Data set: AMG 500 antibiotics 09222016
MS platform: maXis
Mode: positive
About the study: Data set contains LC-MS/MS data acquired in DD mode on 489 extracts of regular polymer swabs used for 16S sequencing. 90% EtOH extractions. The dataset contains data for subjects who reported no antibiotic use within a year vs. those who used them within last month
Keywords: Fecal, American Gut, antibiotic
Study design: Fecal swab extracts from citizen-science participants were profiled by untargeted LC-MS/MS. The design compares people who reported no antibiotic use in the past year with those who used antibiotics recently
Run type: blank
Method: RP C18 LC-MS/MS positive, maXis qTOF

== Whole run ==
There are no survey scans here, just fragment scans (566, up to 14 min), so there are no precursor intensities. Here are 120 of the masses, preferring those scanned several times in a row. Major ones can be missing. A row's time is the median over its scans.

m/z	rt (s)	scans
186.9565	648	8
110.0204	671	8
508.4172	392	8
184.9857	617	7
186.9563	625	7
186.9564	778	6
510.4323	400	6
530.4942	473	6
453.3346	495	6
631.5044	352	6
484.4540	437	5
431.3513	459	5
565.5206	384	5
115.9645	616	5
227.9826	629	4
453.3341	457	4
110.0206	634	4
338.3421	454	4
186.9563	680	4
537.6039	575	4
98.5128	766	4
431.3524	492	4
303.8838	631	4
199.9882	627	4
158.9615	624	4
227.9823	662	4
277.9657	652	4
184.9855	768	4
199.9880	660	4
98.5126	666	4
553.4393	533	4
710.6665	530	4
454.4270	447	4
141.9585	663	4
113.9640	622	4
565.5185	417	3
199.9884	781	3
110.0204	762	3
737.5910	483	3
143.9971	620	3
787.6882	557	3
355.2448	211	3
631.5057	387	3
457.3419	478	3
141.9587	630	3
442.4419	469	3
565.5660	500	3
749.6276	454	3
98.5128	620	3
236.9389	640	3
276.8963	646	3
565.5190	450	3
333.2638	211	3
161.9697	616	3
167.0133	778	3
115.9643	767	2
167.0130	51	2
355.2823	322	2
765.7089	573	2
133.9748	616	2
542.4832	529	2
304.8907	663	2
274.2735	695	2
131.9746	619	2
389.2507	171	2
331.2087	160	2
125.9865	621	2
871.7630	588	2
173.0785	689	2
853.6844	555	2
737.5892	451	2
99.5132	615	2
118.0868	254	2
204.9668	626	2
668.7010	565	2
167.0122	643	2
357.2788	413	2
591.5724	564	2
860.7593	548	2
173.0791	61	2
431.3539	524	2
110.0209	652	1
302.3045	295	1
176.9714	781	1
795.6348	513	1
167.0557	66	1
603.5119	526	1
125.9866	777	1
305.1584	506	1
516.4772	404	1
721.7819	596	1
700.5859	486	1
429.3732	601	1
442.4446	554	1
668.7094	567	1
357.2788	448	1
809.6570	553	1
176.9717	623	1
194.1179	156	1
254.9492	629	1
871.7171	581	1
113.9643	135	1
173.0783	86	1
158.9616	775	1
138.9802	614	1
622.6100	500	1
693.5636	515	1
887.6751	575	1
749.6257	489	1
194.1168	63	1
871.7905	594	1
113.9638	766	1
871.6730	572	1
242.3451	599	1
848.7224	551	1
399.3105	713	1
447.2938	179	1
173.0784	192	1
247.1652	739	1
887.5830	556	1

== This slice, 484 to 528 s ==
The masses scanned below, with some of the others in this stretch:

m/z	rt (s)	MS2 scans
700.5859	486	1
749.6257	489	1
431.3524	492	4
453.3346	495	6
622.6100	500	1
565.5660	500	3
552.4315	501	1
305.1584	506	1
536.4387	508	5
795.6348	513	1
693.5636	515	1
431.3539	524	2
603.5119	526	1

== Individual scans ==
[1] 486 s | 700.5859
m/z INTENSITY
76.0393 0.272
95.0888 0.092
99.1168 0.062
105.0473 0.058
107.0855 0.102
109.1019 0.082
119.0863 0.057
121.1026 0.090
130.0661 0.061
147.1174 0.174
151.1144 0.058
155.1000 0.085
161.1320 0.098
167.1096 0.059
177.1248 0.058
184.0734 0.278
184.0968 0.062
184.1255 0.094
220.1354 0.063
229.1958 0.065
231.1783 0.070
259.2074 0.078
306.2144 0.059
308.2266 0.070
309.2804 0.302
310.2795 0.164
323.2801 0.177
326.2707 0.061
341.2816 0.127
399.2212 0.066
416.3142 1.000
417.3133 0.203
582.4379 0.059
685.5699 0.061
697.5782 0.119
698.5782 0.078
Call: Tentative composition C44H78NO5+.
Possible structures for C44H77NO5 [M+H]+ (probability):
CCCCCCCCCCCCCCCCCC(=O)OC1CCC2(C)C(CCC3C2CCC2(C)C(C(C)CCC(=O)NCC(=O)O)CCC32)C1, p=38%
other, p=62%
Fragment ions:
76.0393 = C2H6NO2+
99.1168 = C7H15+
107.0855 = C8H11+
109.1019 = C8H13+
119.0863 = C9H11+
130.0661 = C9H8N+
147.1174 = C11H15+
161.1320 = C12H17+
184.0968 = C9H14NO3+
229.1958 = C17H25+
309.2804 = C20H37O2+
326.2707 = C19H36NO3+
341.2816 = C24H37O+
416.3142 = C26H42NO3+

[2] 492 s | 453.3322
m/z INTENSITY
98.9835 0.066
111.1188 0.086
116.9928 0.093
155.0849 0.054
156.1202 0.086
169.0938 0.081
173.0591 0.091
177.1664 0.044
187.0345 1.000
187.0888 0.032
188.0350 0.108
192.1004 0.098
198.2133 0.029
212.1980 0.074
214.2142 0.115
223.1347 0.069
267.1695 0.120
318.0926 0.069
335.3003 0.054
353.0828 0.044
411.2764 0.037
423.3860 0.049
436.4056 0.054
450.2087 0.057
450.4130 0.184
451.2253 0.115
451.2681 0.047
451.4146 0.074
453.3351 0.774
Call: Tentative composition C28H46NaO3+. Another ion of the same compound would help confirm this. Some main peaks are unassigned, so the spectrum may be mixed.

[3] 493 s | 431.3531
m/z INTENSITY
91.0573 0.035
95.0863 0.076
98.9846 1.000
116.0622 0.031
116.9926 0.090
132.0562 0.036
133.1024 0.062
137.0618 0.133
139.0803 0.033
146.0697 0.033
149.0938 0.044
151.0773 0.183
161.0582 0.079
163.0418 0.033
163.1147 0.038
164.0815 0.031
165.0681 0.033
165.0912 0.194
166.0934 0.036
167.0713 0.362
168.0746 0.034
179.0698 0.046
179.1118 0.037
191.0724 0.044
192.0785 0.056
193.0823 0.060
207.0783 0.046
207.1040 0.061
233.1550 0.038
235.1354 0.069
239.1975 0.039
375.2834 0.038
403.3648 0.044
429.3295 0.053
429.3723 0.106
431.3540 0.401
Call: Ion formula C28H47O3+; adduct and structure open. This scan alone may not settle the call. Some main peaks are unassigned, so the spectrum may be mixed.

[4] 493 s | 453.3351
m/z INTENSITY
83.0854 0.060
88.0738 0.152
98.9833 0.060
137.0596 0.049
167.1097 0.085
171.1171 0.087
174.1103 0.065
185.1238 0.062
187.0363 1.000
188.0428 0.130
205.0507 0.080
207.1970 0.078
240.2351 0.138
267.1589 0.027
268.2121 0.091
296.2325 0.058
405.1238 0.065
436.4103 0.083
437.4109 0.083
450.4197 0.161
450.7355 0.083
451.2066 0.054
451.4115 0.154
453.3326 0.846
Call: Tentative composition C30H45O3+. This scan alone may not settle the call. Some main peaks are unassigned, so the spectrum may be mixed.

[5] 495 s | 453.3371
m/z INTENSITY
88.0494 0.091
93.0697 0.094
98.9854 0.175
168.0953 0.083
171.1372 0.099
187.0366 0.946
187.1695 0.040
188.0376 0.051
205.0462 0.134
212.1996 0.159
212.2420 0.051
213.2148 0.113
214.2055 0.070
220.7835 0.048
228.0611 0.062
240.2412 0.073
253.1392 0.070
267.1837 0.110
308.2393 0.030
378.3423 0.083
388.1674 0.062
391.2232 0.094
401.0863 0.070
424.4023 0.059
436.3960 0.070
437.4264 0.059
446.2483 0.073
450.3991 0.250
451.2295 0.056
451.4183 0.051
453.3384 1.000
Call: Tentative composition C30H45O3+. This scan alone may not settle the call. Some main peaks are unassigned, so the spectrum may be mixed.

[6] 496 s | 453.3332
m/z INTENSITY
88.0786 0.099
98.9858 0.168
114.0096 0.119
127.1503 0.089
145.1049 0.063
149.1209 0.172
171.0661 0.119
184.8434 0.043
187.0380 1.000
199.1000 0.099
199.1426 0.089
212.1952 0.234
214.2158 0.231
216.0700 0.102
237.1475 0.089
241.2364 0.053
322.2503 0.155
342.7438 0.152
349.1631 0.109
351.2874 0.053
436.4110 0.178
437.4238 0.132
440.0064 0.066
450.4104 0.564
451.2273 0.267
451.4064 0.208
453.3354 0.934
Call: Tentative composition C30H45O3+. This scan alone may not settle the call.

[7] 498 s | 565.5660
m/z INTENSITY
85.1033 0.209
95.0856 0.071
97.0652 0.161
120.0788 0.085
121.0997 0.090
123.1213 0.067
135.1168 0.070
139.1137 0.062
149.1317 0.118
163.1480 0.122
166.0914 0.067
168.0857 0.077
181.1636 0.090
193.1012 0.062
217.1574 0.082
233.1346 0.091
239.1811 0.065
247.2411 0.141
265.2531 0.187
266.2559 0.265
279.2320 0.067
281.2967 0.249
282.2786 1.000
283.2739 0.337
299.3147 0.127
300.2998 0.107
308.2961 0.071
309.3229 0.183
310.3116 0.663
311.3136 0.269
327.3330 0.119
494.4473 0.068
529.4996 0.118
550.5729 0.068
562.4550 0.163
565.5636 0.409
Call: Tentative composition C36H73N2O2+.
Possible structures for C36H72N2O2 [M+H]+ (probability):
N-[2-(hexadecanoylamino)ethyl]octadecanamide, CCCCCCCCCCCCCCCCCC(=O)NCCNC(=O)CCCCCCCCCCCCCCC, p=32%
N-[4-(hexadecanoylamino)butyl]hexadecanamide, CCCCCCCCCCCCCCCC(=O)NCCCCNC(=O)CCCCCCCCCCCCCCC, p=5%
other, p=63%
Fragment ions:
95.0856 = C7H11+
97.0652 = C6H9O+
135.1168 = C10H15+
149.1317 = C11H17+
163.1480 = C12H19+
217.1574 = C15H21O+
247.2411 = C18H31+
265.2531 = C18H33O+
279.2320 = C18H31O2+
281.2967 = C18H37N2+
282.2786 = C18H36NO+
283.2739 = C17H35N2O+
308.2961 = C20H38NO+
310.3116 = C20H40NO+
565.5636 = C36H73N2O2+ (precursor)

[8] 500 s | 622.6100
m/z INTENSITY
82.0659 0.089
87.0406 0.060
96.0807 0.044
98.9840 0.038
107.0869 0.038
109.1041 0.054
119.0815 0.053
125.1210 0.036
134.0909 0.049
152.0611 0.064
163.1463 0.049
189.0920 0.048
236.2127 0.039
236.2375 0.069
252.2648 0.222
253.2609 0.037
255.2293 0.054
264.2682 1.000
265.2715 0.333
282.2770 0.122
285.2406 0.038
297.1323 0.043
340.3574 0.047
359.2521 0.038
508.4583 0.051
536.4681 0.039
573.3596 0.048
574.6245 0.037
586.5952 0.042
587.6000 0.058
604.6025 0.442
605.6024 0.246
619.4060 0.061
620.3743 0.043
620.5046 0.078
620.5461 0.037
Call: Lipid: Cer 18:1;O2/22:0 (C40H79NO3, [M+H]+).
Fragment ions:
82.0659 = C5H8N+
96.0807 = C6H10N+
236.2375 = C16H30N+
264.2682 = C18H34N+
340.3574 = C22H46NO+
586.5952 = C40H76NO+
604.6025 = C40H78NO2+

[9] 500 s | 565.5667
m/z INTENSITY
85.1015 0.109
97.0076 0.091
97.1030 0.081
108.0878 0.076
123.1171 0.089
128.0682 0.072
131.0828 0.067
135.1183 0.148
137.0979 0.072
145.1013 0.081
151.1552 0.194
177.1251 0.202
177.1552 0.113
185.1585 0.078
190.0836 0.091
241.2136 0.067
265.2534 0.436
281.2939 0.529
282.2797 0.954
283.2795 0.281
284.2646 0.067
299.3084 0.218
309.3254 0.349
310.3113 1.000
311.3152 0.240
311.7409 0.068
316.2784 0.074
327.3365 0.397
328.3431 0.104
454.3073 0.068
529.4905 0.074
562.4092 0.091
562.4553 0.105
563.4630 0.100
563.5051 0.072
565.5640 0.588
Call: Tentative composition C36H73N2O2+.
Possible structures for C36H72N2O2 [M+H]+ (probability):
N-[2-(hexadecanoylamino)ethyl]octadecanamide, CCCCCCCCCCCCCCCCCC(=O)NCCNC(=O)CCCCCCCCCCCCCCC, p=29%
N-[4-(hexadecanoylamino)butyl]hexadecanamide, CCCCCCCCCCCCCCCC(=O)NCCCCNC(=O)CCCCCCCCCCCCCCC, p=20%
other, p=51%
Fragment ions:
85.1015 = C6H13+
123.1171 = C9H15+
145.1013 = C11H13+
265.2534 = C18H33O+
281.2939 = C18H37N2+
282.2797 = C18H36NO+
309.3254 = C20H41N2+
310.3113 = C20H40NO+
327.3365 = C20H43N2O+
565.5640 = C36H73N2O2+ (precursor)

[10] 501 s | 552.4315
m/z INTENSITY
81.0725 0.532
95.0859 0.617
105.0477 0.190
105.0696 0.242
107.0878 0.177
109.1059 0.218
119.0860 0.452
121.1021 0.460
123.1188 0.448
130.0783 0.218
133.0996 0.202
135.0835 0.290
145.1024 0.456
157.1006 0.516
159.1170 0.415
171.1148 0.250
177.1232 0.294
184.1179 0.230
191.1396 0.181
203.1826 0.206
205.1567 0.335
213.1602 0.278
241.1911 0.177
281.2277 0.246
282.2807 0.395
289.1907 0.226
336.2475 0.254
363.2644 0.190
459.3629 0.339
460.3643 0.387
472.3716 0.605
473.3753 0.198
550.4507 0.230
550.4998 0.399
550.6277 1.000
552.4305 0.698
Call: Not annotated.

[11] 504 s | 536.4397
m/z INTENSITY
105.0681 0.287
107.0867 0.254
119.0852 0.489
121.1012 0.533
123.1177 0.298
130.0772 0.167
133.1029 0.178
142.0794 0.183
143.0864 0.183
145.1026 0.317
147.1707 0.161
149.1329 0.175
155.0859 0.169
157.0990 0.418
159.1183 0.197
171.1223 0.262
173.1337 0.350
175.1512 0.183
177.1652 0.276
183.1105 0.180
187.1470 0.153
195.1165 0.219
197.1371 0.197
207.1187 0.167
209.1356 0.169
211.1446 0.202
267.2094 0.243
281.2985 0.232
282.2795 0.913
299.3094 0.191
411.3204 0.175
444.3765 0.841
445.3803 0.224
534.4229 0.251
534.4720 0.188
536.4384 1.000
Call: Not annotated.

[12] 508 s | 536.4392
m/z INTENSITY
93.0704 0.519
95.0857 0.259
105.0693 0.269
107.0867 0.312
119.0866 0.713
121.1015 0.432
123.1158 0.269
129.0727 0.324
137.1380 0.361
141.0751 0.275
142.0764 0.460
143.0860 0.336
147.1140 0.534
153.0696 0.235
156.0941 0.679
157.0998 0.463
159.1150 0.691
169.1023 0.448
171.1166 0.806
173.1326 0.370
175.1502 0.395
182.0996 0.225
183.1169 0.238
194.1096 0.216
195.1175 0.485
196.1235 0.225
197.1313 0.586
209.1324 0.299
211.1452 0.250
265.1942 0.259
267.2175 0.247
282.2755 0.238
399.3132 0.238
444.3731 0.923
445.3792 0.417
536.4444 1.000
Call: No annotation.

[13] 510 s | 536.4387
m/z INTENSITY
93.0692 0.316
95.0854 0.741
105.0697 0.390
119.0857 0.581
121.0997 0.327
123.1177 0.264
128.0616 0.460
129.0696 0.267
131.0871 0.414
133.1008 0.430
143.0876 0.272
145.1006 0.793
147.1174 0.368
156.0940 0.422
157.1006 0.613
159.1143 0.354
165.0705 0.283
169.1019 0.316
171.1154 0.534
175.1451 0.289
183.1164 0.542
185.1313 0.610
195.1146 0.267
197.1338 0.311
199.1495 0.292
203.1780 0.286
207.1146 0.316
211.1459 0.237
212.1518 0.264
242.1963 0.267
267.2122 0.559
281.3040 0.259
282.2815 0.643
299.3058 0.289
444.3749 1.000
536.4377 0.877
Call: Not annotated.

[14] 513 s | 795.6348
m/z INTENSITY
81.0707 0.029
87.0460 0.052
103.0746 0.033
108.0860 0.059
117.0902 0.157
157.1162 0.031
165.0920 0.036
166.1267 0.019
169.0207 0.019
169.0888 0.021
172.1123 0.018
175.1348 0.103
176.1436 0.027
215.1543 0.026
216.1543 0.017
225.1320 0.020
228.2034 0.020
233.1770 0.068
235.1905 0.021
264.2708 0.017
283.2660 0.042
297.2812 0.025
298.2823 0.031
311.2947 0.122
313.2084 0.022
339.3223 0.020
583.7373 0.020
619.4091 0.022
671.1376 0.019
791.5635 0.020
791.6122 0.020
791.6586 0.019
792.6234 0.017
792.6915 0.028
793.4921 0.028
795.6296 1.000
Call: No annotation.

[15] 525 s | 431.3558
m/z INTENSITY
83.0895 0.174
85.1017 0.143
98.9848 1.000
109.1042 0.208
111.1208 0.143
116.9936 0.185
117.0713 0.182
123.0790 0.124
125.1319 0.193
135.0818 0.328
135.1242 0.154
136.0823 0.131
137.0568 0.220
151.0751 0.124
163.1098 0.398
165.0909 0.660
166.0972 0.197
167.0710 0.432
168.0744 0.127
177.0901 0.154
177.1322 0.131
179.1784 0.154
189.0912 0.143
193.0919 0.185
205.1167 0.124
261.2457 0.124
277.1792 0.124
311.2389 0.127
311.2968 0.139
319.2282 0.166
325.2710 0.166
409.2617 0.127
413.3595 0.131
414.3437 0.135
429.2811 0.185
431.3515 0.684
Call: No confident match or formula.

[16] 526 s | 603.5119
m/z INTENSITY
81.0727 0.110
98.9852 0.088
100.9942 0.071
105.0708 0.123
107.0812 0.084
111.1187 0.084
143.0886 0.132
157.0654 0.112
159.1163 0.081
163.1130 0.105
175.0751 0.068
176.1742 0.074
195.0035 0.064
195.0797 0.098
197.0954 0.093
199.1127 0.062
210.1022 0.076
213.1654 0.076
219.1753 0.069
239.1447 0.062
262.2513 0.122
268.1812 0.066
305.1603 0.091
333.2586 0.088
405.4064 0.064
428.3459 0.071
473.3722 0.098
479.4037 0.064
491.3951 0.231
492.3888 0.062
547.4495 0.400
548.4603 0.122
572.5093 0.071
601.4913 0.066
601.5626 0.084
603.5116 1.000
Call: Neutral losses: C4H8 to 547.4495.

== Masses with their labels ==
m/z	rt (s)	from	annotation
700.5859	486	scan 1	tentatively C44H78NO5+
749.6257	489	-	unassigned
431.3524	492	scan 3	probably C28H47O3+ (the spectrum may be mixed)
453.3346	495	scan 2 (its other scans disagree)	tentatively C28H46NaO3+ (the spectrum may be mixed)
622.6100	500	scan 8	Cer 18:1;O2/22:0, C40H79NO3 [M+H]+
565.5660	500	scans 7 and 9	tentatively C36H73N2O2+
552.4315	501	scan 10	unassigned
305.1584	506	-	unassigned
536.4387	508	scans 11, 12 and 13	unassigned
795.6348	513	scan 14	unassigned
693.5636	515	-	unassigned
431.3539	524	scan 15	unassigned
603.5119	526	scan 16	unassigned